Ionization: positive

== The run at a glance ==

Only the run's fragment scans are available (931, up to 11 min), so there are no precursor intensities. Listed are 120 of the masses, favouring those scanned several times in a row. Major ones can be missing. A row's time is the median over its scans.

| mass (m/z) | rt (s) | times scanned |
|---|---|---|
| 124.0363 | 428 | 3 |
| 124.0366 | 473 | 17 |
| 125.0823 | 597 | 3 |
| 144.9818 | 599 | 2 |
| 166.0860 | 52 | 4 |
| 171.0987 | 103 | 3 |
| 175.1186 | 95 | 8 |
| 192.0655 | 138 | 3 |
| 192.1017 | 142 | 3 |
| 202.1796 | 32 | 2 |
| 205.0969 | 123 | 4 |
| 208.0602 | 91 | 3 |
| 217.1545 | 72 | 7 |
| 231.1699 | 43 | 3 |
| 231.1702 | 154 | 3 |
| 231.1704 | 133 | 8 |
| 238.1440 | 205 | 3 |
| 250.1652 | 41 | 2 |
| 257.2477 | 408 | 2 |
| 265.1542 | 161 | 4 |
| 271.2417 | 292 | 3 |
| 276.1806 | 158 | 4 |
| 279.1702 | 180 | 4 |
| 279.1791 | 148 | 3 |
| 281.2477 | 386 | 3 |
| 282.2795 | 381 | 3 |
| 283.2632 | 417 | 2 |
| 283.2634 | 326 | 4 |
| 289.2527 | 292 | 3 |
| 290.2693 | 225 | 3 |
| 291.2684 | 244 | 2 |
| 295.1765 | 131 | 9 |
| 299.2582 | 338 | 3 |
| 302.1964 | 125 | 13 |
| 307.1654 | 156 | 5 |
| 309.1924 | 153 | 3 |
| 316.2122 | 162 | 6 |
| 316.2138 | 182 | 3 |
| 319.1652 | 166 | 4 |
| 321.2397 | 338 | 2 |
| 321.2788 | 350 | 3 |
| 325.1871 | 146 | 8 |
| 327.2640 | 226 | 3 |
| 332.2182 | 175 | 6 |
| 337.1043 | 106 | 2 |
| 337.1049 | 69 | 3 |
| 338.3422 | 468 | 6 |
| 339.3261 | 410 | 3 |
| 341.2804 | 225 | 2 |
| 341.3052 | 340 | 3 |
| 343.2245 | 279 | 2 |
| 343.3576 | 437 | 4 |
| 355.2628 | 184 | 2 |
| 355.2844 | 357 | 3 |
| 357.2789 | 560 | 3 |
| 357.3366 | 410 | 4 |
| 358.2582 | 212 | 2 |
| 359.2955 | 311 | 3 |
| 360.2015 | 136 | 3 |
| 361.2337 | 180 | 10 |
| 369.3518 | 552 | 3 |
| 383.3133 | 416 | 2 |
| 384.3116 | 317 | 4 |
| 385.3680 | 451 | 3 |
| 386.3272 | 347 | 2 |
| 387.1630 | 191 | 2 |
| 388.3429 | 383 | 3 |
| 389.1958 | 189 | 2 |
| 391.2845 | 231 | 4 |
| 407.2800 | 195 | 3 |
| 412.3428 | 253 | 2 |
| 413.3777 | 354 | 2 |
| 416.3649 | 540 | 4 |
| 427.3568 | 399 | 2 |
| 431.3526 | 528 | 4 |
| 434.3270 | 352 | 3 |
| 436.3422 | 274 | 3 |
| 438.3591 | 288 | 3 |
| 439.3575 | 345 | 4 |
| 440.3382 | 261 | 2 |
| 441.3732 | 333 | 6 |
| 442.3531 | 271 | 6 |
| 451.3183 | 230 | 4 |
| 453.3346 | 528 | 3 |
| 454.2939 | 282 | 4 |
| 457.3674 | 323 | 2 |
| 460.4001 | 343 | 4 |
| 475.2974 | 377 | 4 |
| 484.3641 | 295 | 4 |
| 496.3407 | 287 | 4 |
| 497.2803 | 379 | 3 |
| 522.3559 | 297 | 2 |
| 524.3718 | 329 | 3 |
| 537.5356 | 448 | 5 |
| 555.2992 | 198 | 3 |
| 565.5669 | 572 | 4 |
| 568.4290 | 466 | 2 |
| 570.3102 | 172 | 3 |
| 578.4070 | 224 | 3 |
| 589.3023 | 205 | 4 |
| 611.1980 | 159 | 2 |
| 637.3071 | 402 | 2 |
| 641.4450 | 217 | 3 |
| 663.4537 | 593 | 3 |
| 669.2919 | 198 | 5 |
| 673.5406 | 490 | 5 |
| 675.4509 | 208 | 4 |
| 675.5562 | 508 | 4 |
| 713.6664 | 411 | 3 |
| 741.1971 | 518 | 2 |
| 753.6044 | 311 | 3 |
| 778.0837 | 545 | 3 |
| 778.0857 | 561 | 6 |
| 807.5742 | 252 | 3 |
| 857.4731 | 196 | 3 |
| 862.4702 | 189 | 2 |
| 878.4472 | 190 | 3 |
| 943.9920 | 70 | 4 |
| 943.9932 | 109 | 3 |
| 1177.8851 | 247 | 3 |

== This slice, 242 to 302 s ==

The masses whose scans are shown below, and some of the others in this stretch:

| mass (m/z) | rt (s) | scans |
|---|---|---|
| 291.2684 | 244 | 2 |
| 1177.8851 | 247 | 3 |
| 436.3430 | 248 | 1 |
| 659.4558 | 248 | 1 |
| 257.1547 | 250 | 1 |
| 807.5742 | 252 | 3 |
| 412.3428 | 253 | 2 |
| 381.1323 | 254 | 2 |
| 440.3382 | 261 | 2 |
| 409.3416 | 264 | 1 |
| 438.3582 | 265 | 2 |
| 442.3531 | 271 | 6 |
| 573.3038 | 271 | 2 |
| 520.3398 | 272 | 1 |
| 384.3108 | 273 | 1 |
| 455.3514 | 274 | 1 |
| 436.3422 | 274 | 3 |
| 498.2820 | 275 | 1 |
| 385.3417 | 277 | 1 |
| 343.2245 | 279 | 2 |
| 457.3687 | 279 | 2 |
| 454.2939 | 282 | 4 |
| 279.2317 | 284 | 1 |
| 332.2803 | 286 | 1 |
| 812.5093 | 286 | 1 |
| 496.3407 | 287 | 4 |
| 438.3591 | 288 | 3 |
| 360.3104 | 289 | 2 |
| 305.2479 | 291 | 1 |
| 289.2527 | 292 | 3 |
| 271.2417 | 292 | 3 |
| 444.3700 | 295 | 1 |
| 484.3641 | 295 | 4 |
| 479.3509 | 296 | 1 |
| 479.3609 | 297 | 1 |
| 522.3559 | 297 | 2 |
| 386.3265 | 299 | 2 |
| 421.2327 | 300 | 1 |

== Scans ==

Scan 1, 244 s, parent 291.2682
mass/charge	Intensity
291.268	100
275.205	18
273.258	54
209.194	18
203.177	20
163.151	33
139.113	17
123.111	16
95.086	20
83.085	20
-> Ion formula C20H35O+; adduct and structure open.

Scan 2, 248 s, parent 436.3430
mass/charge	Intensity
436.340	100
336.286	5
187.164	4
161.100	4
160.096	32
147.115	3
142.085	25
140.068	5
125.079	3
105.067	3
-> Ion formula C26H46NO4+; adduct and structure open. Estimated probability 0.94.
Annotated peaks: 436.340: C26H46NO4+ precursor; 160.096: C7H14NO3+; 142.085: C7H12NO2+

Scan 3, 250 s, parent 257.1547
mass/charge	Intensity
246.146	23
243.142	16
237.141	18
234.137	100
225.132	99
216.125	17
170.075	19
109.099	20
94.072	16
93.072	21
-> Unassigned.

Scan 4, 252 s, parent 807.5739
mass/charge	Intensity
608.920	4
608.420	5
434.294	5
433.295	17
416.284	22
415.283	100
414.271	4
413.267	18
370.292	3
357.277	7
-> Ion formula C48H80NaO8+; adduct and structure open. Estimated probability 1.00.
Annotated peaks: 433.295: C26H41O5+; 413.267: C26H37O4+

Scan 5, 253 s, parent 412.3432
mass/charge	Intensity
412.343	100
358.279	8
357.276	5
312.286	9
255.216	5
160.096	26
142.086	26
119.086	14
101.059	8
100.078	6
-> Best ion formula, uncertain: C24H46NO4+.

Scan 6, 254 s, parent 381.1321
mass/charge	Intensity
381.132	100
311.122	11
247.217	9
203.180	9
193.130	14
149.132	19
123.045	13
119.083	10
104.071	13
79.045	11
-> Best ion formula, uncertain: C20H22NaO6+. A better scan would help confirm this.

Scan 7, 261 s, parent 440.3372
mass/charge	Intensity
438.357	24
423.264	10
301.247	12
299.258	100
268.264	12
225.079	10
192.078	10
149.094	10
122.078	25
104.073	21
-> Best ion formula, uncertain: C25H46NO5+. Estimated probability 0.54.
Annotated peaks: 299.258: C18H35O3+

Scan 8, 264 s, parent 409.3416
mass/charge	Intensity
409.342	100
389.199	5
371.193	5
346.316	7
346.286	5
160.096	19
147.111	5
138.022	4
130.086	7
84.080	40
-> Likely formula C24H44N2O3 ([M+H]+, ion C24H45N2O3+). Estimated probability 0.76.
Annotated peaks: 409.342: C24H45N2O3+ precursor; 346.286: C23H38O2+•; 160.096: C7H14NO3+; 147.111: C6H15N2O2+; 130.086: C6H12NO2+; 84.080: C5H10N+

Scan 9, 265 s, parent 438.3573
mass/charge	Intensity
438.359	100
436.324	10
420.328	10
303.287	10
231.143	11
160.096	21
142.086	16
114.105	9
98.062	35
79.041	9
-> Fragments with one fitting formula: 142.086 C7H12NO2+.

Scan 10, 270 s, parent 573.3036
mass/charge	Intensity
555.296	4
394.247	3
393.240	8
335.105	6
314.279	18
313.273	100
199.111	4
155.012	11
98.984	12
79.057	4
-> Probably LPI 16:0, C25H49O12P, as [M+H]+. Estimated probability 0.84.
Annotated peaks: 393.240: C19H38O6P+; 313.273: C19H37O3+; 98.984: H4O4P+

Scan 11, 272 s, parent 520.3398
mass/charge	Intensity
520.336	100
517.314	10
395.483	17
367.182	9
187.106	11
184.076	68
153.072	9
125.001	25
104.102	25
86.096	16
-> Ion formula C26H51NO7P+; adduct and structure open.

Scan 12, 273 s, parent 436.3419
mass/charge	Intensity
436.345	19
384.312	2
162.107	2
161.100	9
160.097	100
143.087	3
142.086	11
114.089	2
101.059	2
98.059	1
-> Ion formula C26H46NO4+; adduct and structure open. Estimated probability 0.99.
Annotated peaks: 436.345: C26H46NO4+ precursor; 160.097: C7H14NO3+; 142.086: C7H12NO2+

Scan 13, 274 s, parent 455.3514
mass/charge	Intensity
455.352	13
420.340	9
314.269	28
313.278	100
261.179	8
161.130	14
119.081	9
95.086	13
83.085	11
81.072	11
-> Best ion formula, uncertain: C30H47O3+. Much of the strong signal is not assigned to this ion.

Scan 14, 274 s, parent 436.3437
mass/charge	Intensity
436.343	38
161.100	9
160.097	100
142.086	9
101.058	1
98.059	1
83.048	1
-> Ion formula C26H46NO4+; adduct and structure open. Estimated probability 0.99.
Annotated peaks: 436.343: C26H46NO4+ precursor; 160.097: C7H14NO3+; 142.086: C7H12NO2+

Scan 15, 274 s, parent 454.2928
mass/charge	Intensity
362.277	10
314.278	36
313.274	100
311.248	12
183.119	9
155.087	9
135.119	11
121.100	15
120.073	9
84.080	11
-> lysophosphatidylethanolamine; LPE 16:0; C21H44NO7P; [M+H]+.
Annotated peaks: 313.274: C19H37O3+; 121.100: C9H13+; 84.080: C5H10N+

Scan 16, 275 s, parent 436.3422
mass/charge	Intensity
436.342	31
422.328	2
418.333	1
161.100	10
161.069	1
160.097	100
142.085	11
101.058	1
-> Ion formula C26H46NO4+; adduct and structure open. Estimated probability 0.99.
Annotated peaks: 436.342: C26H46NO4+ precursor; 160.097: C7H14NO3+; 142.085: C7H12NO2+

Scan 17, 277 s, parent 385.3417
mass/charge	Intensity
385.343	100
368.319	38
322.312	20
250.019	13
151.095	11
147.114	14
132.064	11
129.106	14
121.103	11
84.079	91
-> Likely formula C22H44N2O3 ([M+H]+, ion C22H45N2O3+).

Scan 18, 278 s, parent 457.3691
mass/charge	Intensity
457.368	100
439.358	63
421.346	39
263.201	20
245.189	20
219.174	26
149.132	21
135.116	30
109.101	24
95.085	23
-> Likely formula C30H48O3 ([M+H]+, ion C30H49O3+). Estimated probability 0.94.
Annotated peaks: 457.368: C30H49O3+ precursor; 439.358: C30H47O2+ (H2O lost); 421.346: C30H45O+ (2 H2O lost); 245.189: C17H25O+; 219.174: C15H23O+; 149.132: C11H17+; 135.116: C10H15+; 109.101: C8H13+; 95.085: C7H11+

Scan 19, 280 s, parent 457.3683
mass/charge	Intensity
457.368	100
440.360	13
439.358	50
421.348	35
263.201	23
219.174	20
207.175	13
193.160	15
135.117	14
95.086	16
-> Likely formula C30H48O3 ([M+H]+, ion C30H49O3+). Estimated probability 0.94.
Annotated peaks: 457.368: C30H49O3+ precursor; 439.358: C30H47O2+ (H2O lost); 263.201: C17H27O2+; 219.174: C15H23O+; 135.117: C10H15+; 95.086: C7H11+

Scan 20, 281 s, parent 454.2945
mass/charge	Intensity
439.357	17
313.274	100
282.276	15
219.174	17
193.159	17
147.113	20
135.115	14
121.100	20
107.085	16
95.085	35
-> LPE 16:0, C21H44NO7P, [M+H]+; lysophosphatidylethanolamine by its class-specific fragments. The spectrum gives chain length, not branching or attachment site.
Annotated peaks: 313.274: C19H37O3+; 219.174: C15H23O+; 193.159: C13H21O+; 107.085: C8H11+; 95.085: C7H11+

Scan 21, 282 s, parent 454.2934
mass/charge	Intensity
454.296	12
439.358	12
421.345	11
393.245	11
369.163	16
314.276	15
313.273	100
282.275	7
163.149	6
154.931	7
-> [M+H]+ of LPE 16:0, C21H44NO7P (rule-based lipid annotation). Branching and the place of the chain on the backbone are not determined.
Annotated peaks: 454.296: C21H45NO7P+ precursor; 313.273: C19H37O3+

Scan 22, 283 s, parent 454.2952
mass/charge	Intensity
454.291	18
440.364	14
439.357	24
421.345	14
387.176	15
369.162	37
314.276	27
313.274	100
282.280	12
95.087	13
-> Lipid: LPE 16:0 (C21H44NO7P, [M+H]+). The spectrum gives chain length, not branching or attachment site.
Annotated peaks: 454.291: C21H45NO7P+ precursor; 313.274: C19H37O3+; 282.280: C18H36NO+

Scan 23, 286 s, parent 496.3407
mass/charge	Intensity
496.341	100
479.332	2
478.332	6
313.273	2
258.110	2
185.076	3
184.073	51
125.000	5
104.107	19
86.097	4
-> Fragments are those of a lysophosphatidylcholine. Mass fits LPC 16:0, C24H50NO7P, as [M+H]+.
Annotated peaks: 496.341: C24H51NO7P+ precursor; 313.273: C19H37O3+; 184.073: C5H15NO4P+; 125.000: C2H6O4P+; 104.107: C5H14NO+; 86.097: C5H12N+

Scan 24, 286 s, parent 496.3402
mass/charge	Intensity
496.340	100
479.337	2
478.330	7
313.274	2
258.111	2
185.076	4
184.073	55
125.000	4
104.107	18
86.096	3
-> Lipid: LPC 16:0 (C24H50NO7P, [M+H]+).
Annotated peaks: 496.340: C24H51NO7P+ precursor; 478.330: C24H49NO6P+ (H2O lost); 313.274: C19H37O3+; 184.073: C5H15NO4P+; 125.000: C2H6O4P+; 104.107: C5H14NO+; 86.096: C5H12N+

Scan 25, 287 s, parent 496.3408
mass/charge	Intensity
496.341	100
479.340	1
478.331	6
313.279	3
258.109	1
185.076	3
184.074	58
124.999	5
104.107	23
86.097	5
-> lysophosphatidylcholine; LPC 16:0; C24H50NO7P; [M+H]+.
Annotated peaks: 496.341: C24H51NO7P+ precursor; 184.074: C5H15NO4P+; 124.999: C2H6O4P+; 104.107: C5H14NO+; 86.097: C5H12N+

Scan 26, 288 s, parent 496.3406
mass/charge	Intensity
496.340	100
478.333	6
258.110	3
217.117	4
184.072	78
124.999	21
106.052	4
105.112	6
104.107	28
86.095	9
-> Lipid: LPC 16:0 (C24H50NO7P, [M+H]+).
Annotated peaks: 496.340: C24H51NO7P+ precursor; 258.110: C8H21NO6P+; 184.072: C5H15NO4P+; 104.107: C5H14NO+; 86.095: C5H12N+

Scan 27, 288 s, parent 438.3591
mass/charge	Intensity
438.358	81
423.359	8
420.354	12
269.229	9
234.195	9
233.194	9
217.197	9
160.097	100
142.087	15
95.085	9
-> Fragments with one fitting formula: 160.097 C7H14NO3+, 95.085 C7H11+. Ranked ion formulas (unconfirmed): C26H48NO4+ 0.21.

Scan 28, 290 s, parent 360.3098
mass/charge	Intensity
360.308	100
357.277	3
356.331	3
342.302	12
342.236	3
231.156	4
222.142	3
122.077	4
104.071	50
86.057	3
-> Likely formula C20H41NO4 ([M+H]+, ion C20H42NO4+). A better scan would help confirm this. Estimated probability 0.71.
Annotated peaks: 360.308: C20H42NO4+ precursor; 104.071: C4H10NO2+

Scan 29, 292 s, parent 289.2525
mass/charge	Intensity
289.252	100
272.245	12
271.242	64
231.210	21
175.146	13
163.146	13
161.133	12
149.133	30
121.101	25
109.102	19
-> Ion formula C20H33O+; adduct and structure open. Estimated probability 1.00. Likely class: Prenol lipids.
Annotated peaks: 289.252: C20H33O+ precursor; 271.242: C20H31+ (H2O lost); 231.210: C17H27+ (C3H6O lost); 161.133: C12H17+; 149.133: C11H17+; 121.101: C9H13+

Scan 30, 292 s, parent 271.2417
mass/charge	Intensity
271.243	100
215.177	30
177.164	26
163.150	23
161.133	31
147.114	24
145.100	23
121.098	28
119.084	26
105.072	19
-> Ion formula C20H31+; adduct and structure open. A better scan would help confirm this.

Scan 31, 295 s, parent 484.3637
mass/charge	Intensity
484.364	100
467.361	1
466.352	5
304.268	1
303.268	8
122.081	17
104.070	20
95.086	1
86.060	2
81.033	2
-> Best ion formula, uncertain: C27H50NO6+. Estimated probability 0.62.
Annotated peaks: 484.364: C27H50NO6+ precursor; 466.352: C27H48NO5+ (H2O lost); 303.268: C21H35O+; 122.081: C4H12NO3+; 104.070: C4H10NO2+; 95.086: C7H11+; 86.060: C4H8NO+; 81.033: C5H5O+

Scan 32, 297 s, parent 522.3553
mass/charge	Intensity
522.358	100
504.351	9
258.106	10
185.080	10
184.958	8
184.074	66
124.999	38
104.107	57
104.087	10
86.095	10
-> Fragments are those of a lysophosphatidylcholine. Mass fits LPC 18:1, C26H52NO7P, as [M+H]+.
Annotated peaks: 522.358: C26H53NO7P+ precursor; 184.074: C5H15NO4P+; 124.999: C2H6O4P+; 104.107: C5H14NO+

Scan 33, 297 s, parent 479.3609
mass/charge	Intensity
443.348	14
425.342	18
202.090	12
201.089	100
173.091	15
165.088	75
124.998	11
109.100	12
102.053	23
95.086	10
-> Unknown.

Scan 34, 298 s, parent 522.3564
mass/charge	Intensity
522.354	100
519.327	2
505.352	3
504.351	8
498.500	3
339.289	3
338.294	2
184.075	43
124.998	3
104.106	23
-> Ion formula C26H53NO7P+; adduct and structure open. Estimated probability 1.00. Likely class: Glycerophospholipids.
Annotated peaks: 522.354: C26H53NO7P+ precursor; 339.289: C21H39O3+; 184.075: C12H10NO+; 104.106: C5H14NO+

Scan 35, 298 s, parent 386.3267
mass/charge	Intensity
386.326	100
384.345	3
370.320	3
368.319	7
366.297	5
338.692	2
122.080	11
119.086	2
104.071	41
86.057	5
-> Ion formula C22H44NO4+; adduct and structure open. A better scan would help confirm this. Estimated probability 0.97.
Annotated peaks: 386.326: C22H44NO4+ precursor; 122.080: C4H12NO3+; 119.086: C9H11+; 104.071: C4H10NO2+

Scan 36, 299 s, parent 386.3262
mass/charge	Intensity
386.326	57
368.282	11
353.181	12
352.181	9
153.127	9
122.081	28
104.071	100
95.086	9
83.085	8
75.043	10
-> Ion formula C22H44NO4+; adduct and structure open. Estimated probability 0.94.
Annotated peaks: 386.326: C22H44NO4+ precursor; 153.127: C10H17O+; 122.081: C4H12NO3+; 104.071: C4H10NO2+; 83.085: C6H11+; 75.043: C3H7O2+

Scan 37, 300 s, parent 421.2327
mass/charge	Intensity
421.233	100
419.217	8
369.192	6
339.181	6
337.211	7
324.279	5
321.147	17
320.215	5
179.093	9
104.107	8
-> Best ion formula, uncertain: C18H39NaO7P+. A better scan would help confirm this.

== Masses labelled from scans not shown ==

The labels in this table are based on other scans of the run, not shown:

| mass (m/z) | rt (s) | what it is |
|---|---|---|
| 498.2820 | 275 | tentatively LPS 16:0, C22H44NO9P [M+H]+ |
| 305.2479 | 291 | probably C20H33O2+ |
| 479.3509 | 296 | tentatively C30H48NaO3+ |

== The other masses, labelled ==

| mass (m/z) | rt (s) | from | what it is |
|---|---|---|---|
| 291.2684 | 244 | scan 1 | probably C20H35O+ |
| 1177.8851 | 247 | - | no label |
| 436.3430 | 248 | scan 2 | C26H46NO4+ |
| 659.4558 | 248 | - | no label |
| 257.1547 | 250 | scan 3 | no label |
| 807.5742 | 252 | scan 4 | C48H80NaO8+ |
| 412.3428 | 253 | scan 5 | tentatively C24H46NO4+ |
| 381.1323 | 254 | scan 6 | tentatively C20H22NaO6+ |
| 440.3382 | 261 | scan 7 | tentatively C25H46NO5+ |
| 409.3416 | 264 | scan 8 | probably C24H44N2O3 [M+H]+ |
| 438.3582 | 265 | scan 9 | no label |
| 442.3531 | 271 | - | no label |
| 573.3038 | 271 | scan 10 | likely LPI 16:0, C25H49O12P [M+H]+ |
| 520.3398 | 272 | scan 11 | probably C26H51NO7P+ |
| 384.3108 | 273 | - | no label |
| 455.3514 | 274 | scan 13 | tentatively C30H47O3+ (the spectrum may be mixed) |
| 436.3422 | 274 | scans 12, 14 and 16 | C26H46NO4+ |
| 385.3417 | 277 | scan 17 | probably C22H44N2O3 [M+H]+ |
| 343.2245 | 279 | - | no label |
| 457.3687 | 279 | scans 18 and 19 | probably C30H48O3 [M+H]+ |
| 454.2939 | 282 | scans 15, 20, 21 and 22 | LPE 16:0, C21H44NO7P [M+H]+ |
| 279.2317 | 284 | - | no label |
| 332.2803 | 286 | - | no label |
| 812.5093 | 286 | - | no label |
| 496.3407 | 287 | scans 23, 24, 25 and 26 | LPC 16:0, C24H50NO7P [M+H]+ |
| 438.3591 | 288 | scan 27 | no label |
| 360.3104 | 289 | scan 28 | probably C20H41NO4 [M+H]+ |
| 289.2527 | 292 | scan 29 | C20H33O+ |
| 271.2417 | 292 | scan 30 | probably C20H31+ |
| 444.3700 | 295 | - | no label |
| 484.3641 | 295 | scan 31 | tentatively C27H50NO6+ |
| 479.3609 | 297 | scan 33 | no label |
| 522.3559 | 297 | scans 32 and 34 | LPC 18:1, C26H52NO7P [M+H]+ |
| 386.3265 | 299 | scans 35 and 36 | probably C22H44NO4+ |
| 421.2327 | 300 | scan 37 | tentatively C18H39NaO7P+ |